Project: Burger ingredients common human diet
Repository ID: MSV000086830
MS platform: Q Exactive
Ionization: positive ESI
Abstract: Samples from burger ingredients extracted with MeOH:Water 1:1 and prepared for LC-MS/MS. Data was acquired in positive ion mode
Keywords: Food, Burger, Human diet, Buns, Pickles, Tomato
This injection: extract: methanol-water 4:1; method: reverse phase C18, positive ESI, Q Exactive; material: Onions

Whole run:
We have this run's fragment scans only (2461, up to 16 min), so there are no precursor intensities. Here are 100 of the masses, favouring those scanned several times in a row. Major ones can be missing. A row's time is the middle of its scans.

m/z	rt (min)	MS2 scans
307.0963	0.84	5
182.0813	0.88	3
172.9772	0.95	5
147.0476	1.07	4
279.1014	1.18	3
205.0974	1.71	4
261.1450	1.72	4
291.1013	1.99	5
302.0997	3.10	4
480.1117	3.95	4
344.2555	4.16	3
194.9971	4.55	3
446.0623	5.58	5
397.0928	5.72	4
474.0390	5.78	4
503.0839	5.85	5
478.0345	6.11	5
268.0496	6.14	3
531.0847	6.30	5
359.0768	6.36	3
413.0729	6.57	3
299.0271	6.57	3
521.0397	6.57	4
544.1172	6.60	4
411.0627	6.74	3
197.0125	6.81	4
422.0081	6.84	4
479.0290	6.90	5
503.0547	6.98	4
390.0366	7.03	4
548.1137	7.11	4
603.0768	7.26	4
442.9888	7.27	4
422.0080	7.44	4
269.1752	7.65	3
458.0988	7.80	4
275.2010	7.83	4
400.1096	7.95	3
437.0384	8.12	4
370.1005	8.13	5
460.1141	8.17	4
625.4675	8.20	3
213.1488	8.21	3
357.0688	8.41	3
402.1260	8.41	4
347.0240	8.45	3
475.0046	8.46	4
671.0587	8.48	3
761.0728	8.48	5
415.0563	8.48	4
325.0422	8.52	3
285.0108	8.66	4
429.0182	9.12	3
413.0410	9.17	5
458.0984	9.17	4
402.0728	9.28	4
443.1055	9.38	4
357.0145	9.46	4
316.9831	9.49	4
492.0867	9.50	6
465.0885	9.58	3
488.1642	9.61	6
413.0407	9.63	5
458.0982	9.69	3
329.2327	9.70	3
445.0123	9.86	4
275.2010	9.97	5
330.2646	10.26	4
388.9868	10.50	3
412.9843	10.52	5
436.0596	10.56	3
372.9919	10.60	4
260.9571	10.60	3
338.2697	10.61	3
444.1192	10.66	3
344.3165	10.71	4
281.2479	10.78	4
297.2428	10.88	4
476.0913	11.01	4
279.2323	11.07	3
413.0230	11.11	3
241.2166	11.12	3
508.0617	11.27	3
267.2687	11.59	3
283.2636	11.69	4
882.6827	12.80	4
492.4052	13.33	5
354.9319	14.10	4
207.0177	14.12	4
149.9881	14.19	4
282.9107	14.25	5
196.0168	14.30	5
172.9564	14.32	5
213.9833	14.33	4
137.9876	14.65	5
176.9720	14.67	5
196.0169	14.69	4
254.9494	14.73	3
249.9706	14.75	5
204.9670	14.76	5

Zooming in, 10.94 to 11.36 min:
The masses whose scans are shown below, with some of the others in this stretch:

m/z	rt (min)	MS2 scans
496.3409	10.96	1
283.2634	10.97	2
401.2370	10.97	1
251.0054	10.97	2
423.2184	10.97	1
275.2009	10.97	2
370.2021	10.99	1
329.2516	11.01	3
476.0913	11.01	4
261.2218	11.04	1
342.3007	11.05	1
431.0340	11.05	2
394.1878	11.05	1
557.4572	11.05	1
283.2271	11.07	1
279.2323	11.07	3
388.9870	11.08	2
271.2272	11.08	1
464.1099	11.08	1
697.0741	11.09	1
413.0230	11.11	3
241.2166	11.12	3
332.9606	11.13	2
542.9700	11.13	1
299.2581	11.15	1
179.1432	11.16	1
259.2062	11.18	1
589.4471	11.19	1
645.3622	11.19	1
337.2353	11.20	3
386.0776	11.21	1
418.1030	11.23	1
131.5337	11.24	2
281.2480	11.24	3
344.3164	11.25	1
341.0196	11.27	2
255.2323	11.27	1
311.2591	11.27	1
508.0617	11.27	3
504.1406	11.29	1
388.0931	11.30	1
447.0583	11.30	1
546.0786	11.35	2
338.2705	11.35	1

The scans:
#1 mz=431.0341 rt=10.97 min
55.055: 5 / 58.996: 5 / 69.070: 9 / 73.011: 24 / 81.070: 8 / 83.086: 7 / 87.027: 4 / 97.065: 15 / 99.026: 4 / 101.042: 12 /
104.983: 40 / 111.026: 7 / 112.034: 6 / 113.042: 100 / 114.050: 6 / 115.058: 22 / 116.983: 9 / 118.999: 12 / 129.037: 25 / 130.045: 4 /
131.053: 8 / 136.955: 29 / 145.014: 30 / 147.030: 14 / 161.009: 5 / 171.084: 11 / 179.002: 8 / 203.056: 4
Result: By mass alone: 97.065 C6H9O+, 83.086 C6H11+, 81.070 C6H9+, 69.070 C5H9+.

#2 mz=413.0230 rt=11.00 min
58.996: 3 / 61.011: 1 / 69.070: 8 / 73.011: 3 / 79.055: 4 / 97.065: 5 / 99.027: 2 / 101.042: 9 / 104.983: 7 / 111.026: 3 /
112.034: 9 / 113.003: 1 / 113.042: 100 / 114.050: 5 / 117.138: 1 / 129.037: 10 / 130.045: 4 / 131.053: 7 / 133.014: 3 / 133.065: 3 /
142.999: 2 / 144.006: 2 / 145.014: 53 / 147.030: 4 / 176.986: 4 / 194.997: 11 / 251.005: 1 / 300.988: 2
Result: By mass alone: 69.070 C5H9+. Formula candidates: C14H13N4O7S2+, score 0.25.

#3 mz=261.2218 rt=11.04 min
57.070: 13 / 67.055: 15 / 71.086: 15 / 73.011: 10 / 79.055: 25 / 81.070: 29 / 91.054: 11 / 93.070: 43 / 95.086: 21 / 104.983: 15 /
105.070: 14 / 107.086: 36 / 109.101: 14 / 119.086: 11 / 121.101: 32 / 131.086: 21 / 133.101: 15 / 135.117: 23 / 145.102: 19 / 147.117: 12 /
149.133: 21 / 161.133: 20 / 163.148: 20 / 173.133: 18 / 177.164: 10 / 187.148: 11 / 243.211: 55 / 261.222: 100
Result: A weak lead: FA 18:3, C18H30O2, [M+H-H2O]+. Confidence 0.53.
Peaks: m/z 57.070 C4H9+; m/z 67.055 C5H7+; m/z 71.086 C5H11+; m/z 79.055 C6H7+; m/z 81.070 C6H9+; m/z 91.054 C7H7+; m/z 93.070 C7H9+; m/z 95.086 C7H11+; m/z 105.070 C8H9+; m/z 107.086 C8H11+; m/z 109.101 C8H13+; m/z 119.086 C9H11+; m/z 121.101 C9H13+; m/z 131.086 C10H11+; m/z 133.101 C10H13+; m/z 135.117 C10H15+; m/z 145.102 C11H13+; m/z 147.117 C11H15+; m/z 149.133 C11H17+; m/z 161.133 C12H17+; m/z 163.148 C12H19+ (C6H10O lost); m/z 173.133 C13H17+ (C5H12O lost); m/z 177.164 C13H21+ (C5H8O lost); m/z 187.148 C14H19+ (C4H10O lost); m/z 243.211 C18H27+ (H2O lost); m/z 261.222 C18H29O+ (precursor)

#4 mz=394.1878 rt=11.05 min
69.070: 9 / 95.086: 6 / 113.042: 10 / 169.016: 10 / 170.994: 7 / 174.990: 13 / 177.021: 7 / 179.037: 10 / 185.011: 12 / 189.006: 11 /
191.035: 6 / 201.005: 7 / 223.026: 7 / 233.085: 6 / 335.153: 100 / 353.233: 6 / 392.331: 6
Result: By mass alone: 95.086 C7H11+, 69.070 C5H9+.

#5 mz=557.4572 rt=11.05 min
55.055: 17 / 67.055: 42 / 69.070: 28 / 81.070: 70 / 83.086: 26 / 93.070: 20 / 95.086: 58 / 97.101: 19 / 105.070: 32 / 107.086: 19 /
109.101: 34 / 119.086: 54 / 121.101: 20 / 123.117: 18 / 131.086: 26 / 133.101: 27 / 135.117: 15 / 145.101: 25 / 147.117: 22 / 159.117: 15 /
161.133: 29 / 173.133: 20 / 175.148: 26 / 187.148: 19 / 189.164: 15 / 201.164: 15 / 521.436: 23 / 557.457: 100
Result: The ion is C36H61O4+. Confidence 1.00. Class: Fatty Acyls.
Peaks: m/z 55.055 C4H7+; m/z 67.055 C5H7+; m/z 69.070 C5H9+; m/z 81.070 C6H9+; m/z 83.086 C6H11+; m/z 93.070 C7H9+; m/z 95.086 C7H11+; m/z 97.101 C7H13+; m/z 105.070 C8H9+; m/z 107.086 C8H11+; m/z 109.101 C8H13+; m/z 119.086 C9H11+; m/z 121.101 C9H13+; m/z 123.117 C9H15+; m/z 131.086 C10H11+; m/z 133.101 C10H13+; m/z 135.117 C10H15+; m/z 145.101 C11H13+; m/z 147.117 C11H15+; m/z 159.117 C12H15+; m/z 161.133 C12H17+; m/z 173.133 C13H17+; m/z 175.148 C13H19+; m/z 187.148 C14H19+; m/z 189.164 C14H21+; m/z 201.164 C15H21+; m/z 521.436 C36H57O2+ (2 H2O lost); m/z 557.457 C36H61O4+ (precursor)

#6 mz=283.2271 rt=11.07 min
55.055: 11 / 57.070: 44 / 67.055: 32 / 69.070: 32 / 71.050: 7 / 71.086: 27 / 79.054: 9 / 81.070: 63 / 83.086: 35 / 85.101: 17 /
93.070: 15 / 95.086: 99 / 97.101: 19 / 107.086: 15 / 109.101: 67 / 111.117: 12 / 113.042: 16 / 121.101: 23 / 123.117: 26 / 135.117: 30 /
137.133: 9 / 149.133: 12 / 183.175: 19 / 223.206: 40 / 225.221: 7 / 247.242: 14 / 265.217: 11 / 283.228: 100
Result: The ion is C17H31O3+. Confidence 0.99.
Peaks: m/z 55.055 C4H7+; m/z 57.070 C4H9+; m/z 67.055 C5H7+; m/z 69.070 C5H9+; m/z 71.050 C4H7O+; m/z 71.086 C5H11+; m/z 79.054 C6H7+; m/z 81.070 C6H9+; m/z 83.086 C6H11+; m/z 85.101 C6H13+; m/z 93.070 C7H9+; m/z 95.086 C7H11+; m/z 97.101 C7H13+; m/z 107.086 C8H11+; m/z 109.101 C8H13+; m/z 111.117 C8H15+; m/z 121.101 C9H13+; m/z 123.117 C9H15+; m/z 135.117 C10H15+; m/z 137.133 C10H17+; m/z 149.133 C11H17+; m/z 183.175 C12H23O+; m/z 223.206 C15H27O+ (C2H4O2 lost); m/z 225.221 C15H29O+ (C2H2O2 lost); m/z 265.217 C17H29O2+ (H2O lost); m/z 283.228 C17H31O3+ (precursor)

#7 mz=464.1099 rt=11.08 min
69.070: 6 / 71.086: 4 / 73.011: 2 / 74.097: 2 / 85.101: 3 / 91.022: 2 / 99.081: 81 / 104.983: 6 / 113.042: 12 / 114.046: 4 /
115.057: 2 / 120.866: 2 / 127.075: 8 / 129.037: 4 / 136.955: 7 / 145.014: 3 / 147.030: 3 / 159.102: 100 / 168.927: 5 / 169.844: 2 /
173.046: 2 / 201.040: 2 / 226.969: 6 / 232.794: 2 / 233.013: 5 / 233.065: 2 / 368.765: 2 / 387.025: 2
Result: By mass alone: 159.102 C8H15O3+, 127.075 C7H11O2+, 99.081 C6H11O+, 69.070 C5H9+.

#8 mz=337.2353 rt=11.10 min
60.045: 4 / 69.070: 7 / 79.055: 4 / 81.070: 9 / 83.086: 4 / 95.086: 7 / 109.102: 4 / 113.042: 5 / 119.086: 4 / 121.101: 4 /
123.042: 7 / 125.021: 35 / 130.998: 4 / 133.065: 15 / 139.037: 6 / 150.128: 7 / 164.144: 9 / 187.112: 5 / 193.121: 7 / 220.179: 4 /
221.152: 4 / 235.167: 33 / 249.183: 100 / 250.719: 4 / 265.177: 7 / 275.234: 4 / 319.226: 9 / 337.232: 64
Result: By mass alone: 164.144 C11H18N+, 150.128 C10H16N+, 95.086 C7H11+, 81.070 C6H9+, 69.070 C5H9+. Formula candidates: C18H34NaO4+, score 0.11.

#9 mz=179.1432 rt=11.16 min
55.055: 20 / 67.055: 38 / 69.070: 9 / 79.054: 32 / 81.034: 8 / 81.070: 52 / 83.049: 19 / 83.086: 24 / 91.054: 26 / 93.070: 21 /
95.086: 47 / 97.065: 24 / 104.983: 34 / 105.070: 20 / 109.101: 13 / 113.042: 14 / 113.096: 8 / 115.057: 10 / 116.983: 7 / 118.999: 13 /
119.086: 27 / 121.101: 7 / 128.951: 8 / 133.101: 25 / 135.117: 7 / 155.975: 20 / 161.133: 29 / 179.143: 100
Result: The ion is C12H19O+. Confidence 1.00.
Peaks: m/z 55.055 C4H7+; m/z 67.055 C5H7+; m/z 69.070 C5H9+; m/z 79.054 C6H7+; m/z 81.034 C5H5O+ (C7H14 lost); m/z 81.070 C6H9+ (C6H10O lost); m/z 83.049 C5H7O+ (C7H12 lost); m/z 83.086 C6H11+ (C6H8O lost); m/z 91.054 C7H7+ (C5H12O lost); m/z 93.070 C7H9+ (C5H10O lost); m/z 95.086 C7H11+ (C5H8O lost); m/z 97.065 C6H9O+ (C6H10 lost); m/z 105.070 C8H9+ (C4H10O lost); m/z 109.101 C8H13+ (C4H6O lost); m/z 113.096 C7H13O+ (C5H6 lost); m/z 119.086 C9H11+ (C3H8O lost); m/z 121.101 C9H13+ (C3H6O lost); m/z 133.101 C10H13+ (C2H6O lost); m/z 135.117 C10H15+ (C2H4O lost); m/z 161.133 C12H17+ (H2O lost); m/z 179.143 C12H19O+ (precursor)

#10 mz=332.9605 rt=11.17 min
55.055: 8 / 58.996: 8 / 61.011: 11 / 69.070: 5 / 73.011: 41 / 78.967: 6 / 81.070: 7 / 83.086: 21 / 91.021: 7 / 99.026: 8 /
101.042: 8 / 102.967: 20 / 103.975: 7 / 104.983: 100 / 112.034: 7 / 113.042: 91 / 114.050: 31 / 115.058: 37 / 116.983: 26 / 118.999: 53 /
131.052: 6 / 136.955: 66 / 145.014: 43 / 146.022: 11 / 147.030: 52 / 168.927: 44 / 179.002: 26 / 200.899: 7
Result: By mass alone: 83.086 C6H11+, 81.070 C6H9+, 55.055 C4H7+.

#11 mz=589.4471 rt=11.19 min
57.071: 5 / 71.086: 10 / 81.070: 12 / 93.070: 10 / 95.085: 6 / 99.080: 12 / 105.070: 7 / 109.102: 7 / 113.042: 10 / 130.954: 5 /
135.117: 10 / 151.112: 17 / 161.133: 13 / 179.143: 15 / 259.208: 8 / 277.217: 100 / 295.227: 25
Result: Tentative composition C36H61O6+. Confidence 0.66.
Peaks: m/z 57.071 C4H9+; m/z 71.086 C5H11+; m/z 81.070 C6H9+; m/z 93.070 C7H9+; m/z 95.085 C7H11+; m/z 99.080 C6H11O+; m/z 105.070 C8H9+; m/z 109.102 C8H13+; m/z 135.117 C10H15+; m/z 151.112 C10H15O+; m/z 161.133 C12H17+; m/z 179.143 C12H19O+; m/z 277.217 C18H29O2+; m/z 295.227 C18H31O3+

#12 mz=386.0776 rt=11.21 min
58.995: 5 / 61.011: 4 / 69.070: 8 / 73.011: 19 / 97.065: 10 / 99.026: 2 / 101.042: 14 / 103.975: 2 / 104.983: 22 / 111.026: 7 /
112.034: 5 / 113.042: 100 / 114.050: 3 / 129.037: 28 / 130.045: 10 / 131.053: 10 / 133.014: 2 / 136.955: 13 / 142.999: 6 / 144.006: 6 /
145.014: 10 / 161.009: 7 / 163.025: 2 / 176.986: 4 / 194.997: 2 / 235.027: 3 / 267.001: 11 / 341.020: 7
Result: By mass alone: 97.065 C6H9O+, 69.070 C5H9+.

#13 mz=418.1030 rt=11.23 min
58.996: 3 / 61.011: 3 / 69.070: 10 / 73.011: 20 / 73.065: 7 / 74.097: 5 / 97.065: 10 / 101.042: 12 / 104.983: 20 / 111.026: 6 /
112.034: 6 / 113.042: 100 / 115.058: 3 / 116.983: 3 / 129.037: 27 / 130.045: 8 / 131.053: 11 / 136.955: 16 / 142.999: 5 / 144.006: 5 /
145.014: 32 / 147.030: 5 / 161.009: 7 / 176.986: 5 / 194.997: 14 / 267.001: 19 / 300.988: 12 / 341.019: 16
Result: By mass alone: 97.065 C6H9O+, 74.097 C4H12N+, 73.065 C4H9O+, 69.070 C5H9+.

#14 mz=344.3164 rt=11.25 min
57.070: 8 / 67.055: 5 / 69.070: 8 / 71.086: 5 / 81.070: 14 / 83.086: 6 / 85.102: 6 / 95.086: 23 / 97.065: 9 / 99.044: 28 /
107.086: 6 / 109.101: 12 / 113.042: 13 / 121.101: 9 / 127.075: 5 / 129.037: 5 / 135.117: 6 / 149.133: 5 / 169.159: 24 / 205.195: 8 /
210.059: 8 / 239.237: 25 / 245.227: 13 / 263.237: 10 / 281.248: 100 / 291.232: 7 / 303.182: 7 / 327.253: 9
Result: Ion C20H42NO3+, likely [M+NH4]+ of C20H38O3; structure open. Confidence 0.90.
Peaks: m/z 57.070 C4H9+; m/z 67.055 C5H7+; m/z 69.070 C5H9+; m/z 71.086 C5H11+; m/z 81.070 C6H9+; m/z 83.086 C6H11+; m/z 85.102 C6H13+; m/z 95.086 C7H11+; m/z 97.065 C6H9O+; m/z 99.044 C5H7O2+; m/z 107.086 C8H11+; m/z 109.101 C8H13+; m/z 121.101 C9H13+; m/z 127.075 C7H11O2+; m/z 135.117 C10H15+; m/z 149.133 C11H17+; m/z 169.159 C11H21O+; m/z 239.237 C16H31O+; m/z 245.227 C18H29+; m/z 263.237 C18H31O+; m/z 281.248 C18H33O2+

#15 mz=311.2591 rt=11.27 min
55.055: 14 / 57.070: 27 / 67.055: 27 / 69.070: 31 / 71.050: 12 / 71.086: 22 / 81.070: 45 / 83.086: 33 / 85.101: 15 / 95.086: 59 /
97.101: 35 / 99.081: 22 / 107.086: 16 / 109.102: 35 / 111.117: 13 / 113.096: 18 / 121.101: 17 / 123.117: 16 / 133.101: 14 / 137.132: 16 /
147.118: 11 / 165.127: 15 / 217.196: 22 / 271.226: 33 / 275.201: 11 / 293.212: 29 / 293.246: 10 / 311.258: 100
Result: The ion is C19H35O3+. Confidence 0.98.
Peaks: m/z 55.055 C4H7+; m/z 57.070 C4H9+; m/z 67.055 C5H7+; m/z 69.070 C5H9+; m/z 71.050 C4H7O+; m/z 71.086 C5H11+; m/z 81.070 C6H9+; m/z 83.086 C6H11+; m/z 85.101 C6H13+; m/z 95.086 C7H11+; m/z 97.101 C7H13+; m/z 99.081 C6H11O+; m/z 107.086 C8H11+; m/z 109.102 C8H13+; m/z 111.117 C8H15+; m/z 113.096 C7H13O+; m/z 121.101 C9H13+; m/z 123.117 C9H15+; m/z 133.101 C10H13+; m/z 137.132 C10H17+; m/z 147.118 C11H15+; m/z 165.127 C11H17O+; m/z 217.196 C16H25+; m/z 271.226 C16H31O3+ (C3H4 lost); m/z 311.258 C19H35O3+ (precursor)

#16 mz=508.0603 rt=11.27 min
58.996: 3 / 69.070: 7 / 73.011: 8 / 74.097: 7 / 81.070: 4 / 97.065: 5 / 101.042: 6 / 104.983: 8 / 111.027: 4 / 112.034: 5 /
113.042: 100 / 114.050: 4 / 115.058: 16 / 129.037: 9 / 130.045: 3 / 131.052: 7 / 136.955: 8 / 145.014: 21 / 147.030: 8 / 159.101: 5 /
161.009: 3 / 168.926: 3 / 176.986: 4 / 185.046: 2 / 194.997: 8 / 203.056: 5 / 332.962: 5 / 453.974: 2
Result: By mass alone: 97.065 C6H9O+, 74.097 C4H12N+, 69.070 C5H9+.

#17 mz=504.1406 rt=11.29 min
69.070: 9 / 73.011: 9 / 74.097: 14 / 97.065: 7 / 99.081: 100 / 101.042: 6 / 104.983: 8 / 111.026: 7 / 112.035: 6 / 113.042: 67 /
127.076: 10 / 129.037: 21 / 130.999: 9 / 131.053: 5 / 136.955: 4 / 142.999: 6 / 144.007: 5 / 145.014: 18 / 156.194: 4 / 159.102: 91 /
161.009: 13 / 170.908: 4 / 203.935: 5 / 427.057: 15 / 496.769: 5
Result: By mass alone: 159.102 C8H15O3+, 127.076 C7H11O2+, 99.081 C6H11O+, 97.065 C6H9O+, 74.097 C4H12N+, 69.070 C5H9+.

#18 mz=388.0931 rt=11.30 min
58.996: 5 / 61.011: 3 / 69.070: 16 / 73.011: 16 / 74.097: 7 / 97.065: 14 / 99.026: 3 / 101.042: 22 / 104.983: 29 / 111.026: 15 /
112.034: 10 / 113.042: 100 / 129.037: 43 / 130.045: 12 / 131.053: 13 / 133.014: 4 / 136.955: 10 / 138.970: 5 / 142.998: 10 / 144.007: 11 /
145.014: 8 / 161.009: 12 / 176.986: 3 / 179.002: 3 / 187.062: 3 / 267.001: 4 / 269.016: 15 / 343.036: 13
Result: Precursor loses C2H7N to 343.036. Formula candidates: C16H17F3N3O3S+, score 0.75. The first would be C16H16F3N3O3S as [M+H]+. If C16H17F3N3O3S+: peaks explained: 343.036 C14H10F3N2O3S+, 269.016 C11H4F3N2O3+, 161.009 C3H7F2O3S+, 145.014 C3H7F2O2S+, 144.007 C6HF3N+, 142.998 C3H5F2O2S+, 131.053 C6H11OS+, 129.037 C6H9OS+, 113.042 C6H9S+, 111.026 C6H7S+, 101.042 C5H9S+, 97.065 C6H9O+, 74.097 C4H12N+, 73.011 C3H5S+, 69.070 C5H9+, 58.996 C2H3S+.

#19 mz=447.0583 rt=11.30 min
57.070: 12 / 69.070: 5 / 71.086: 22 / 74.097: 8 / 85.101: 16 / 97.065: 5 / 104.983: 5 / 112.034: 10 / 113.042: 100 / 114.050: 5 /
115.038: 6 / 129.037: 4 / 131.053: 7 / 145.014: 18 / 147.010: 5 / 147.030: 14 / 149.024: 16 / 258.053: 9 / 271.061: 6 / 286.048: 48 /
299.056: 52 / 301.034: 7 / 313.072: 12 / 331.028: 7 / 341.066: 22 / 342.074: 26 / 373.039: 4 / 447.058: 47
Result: By mass alone: 85.101 C6H13+, 74.097 C4H12N+, 71.086 C5H11+, 69.070 C5H9+, 57.070 C4H9+. Formula candidates: C22H15N4O3S2+, score 0.16.

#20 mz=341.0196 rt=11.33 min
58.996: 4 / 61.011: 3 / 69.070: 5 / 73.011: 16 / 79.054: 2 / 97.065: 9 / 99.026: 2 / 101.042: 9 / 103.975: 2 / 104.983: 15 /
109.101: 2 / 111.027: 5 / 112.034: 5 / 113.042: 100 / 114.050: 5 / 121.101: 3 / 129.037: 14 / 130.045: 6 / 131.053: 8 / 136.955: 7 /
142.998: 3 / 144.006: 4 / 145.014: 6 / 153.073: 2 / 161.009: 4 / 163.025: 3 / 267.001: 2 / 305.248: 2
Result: By mass alone: 97.065 C6H9O+, 69.070 C5H9+. Formula candidates: C14H14ClN2O2S2+, score 0.13.

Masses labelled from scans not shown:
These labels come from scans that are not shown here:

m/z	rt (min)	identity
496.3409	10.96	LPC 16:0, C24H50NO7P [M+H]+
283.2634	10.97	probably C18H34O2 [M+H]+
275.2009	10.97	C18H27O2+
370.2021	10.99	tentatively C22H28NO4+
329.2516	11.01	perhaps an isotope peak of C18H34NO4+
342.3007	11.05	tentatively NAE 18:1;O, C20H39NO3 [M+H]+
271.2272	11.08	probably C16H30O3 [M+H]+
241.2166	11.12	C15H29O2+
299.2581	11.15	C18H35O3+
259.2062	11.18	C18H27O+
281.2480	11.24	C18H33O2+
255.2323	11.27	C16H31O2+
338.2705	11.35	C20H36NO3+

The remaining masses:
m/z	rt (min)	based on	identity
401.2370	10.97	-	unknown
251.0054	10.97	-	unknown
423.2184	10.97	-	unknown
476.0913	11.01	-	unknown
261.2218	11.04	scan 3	tentatively FA 18:3, C18H30O2 [M+H-H2O]+
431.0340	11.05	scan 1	unknown
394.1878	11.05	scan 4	unknown
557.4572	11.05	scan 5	C36H61O4+
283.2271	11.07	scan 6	C17H31O3+
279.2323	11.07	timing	probably [M+H]+ of the molecule that gives 261.2218 (tentatively FA 18:3)
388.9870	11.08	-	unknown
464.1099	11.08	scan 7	unknown
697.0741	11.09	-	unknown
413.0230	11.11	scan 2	unknown
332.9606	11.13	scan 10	unknown
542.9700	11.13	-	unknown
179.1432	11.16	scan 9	C12H19O+
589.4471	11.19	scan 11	tentatively C36H61O6+
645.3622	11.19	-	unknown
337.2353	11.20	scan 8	unknown
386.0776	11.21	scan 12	unknown
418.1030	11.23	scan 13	unknown
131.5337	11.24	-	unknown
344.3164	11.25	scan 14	probably C20H38O3 [M+NH4]+
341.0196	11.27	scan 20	unknown
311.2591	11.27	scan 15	C19H35O3+
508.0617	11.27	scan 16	unknown
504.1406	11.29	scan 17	unknown
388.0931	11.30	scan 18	unknown
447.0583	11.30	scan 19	unknown
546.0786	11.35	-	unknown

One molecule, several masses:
- At 11.04 min, 2 masses probably come from one molecule, tentatively FA 18:3 (C18H30O2): 261.2218 [M+H-H2O]+ and 279.2323 [M+H]+.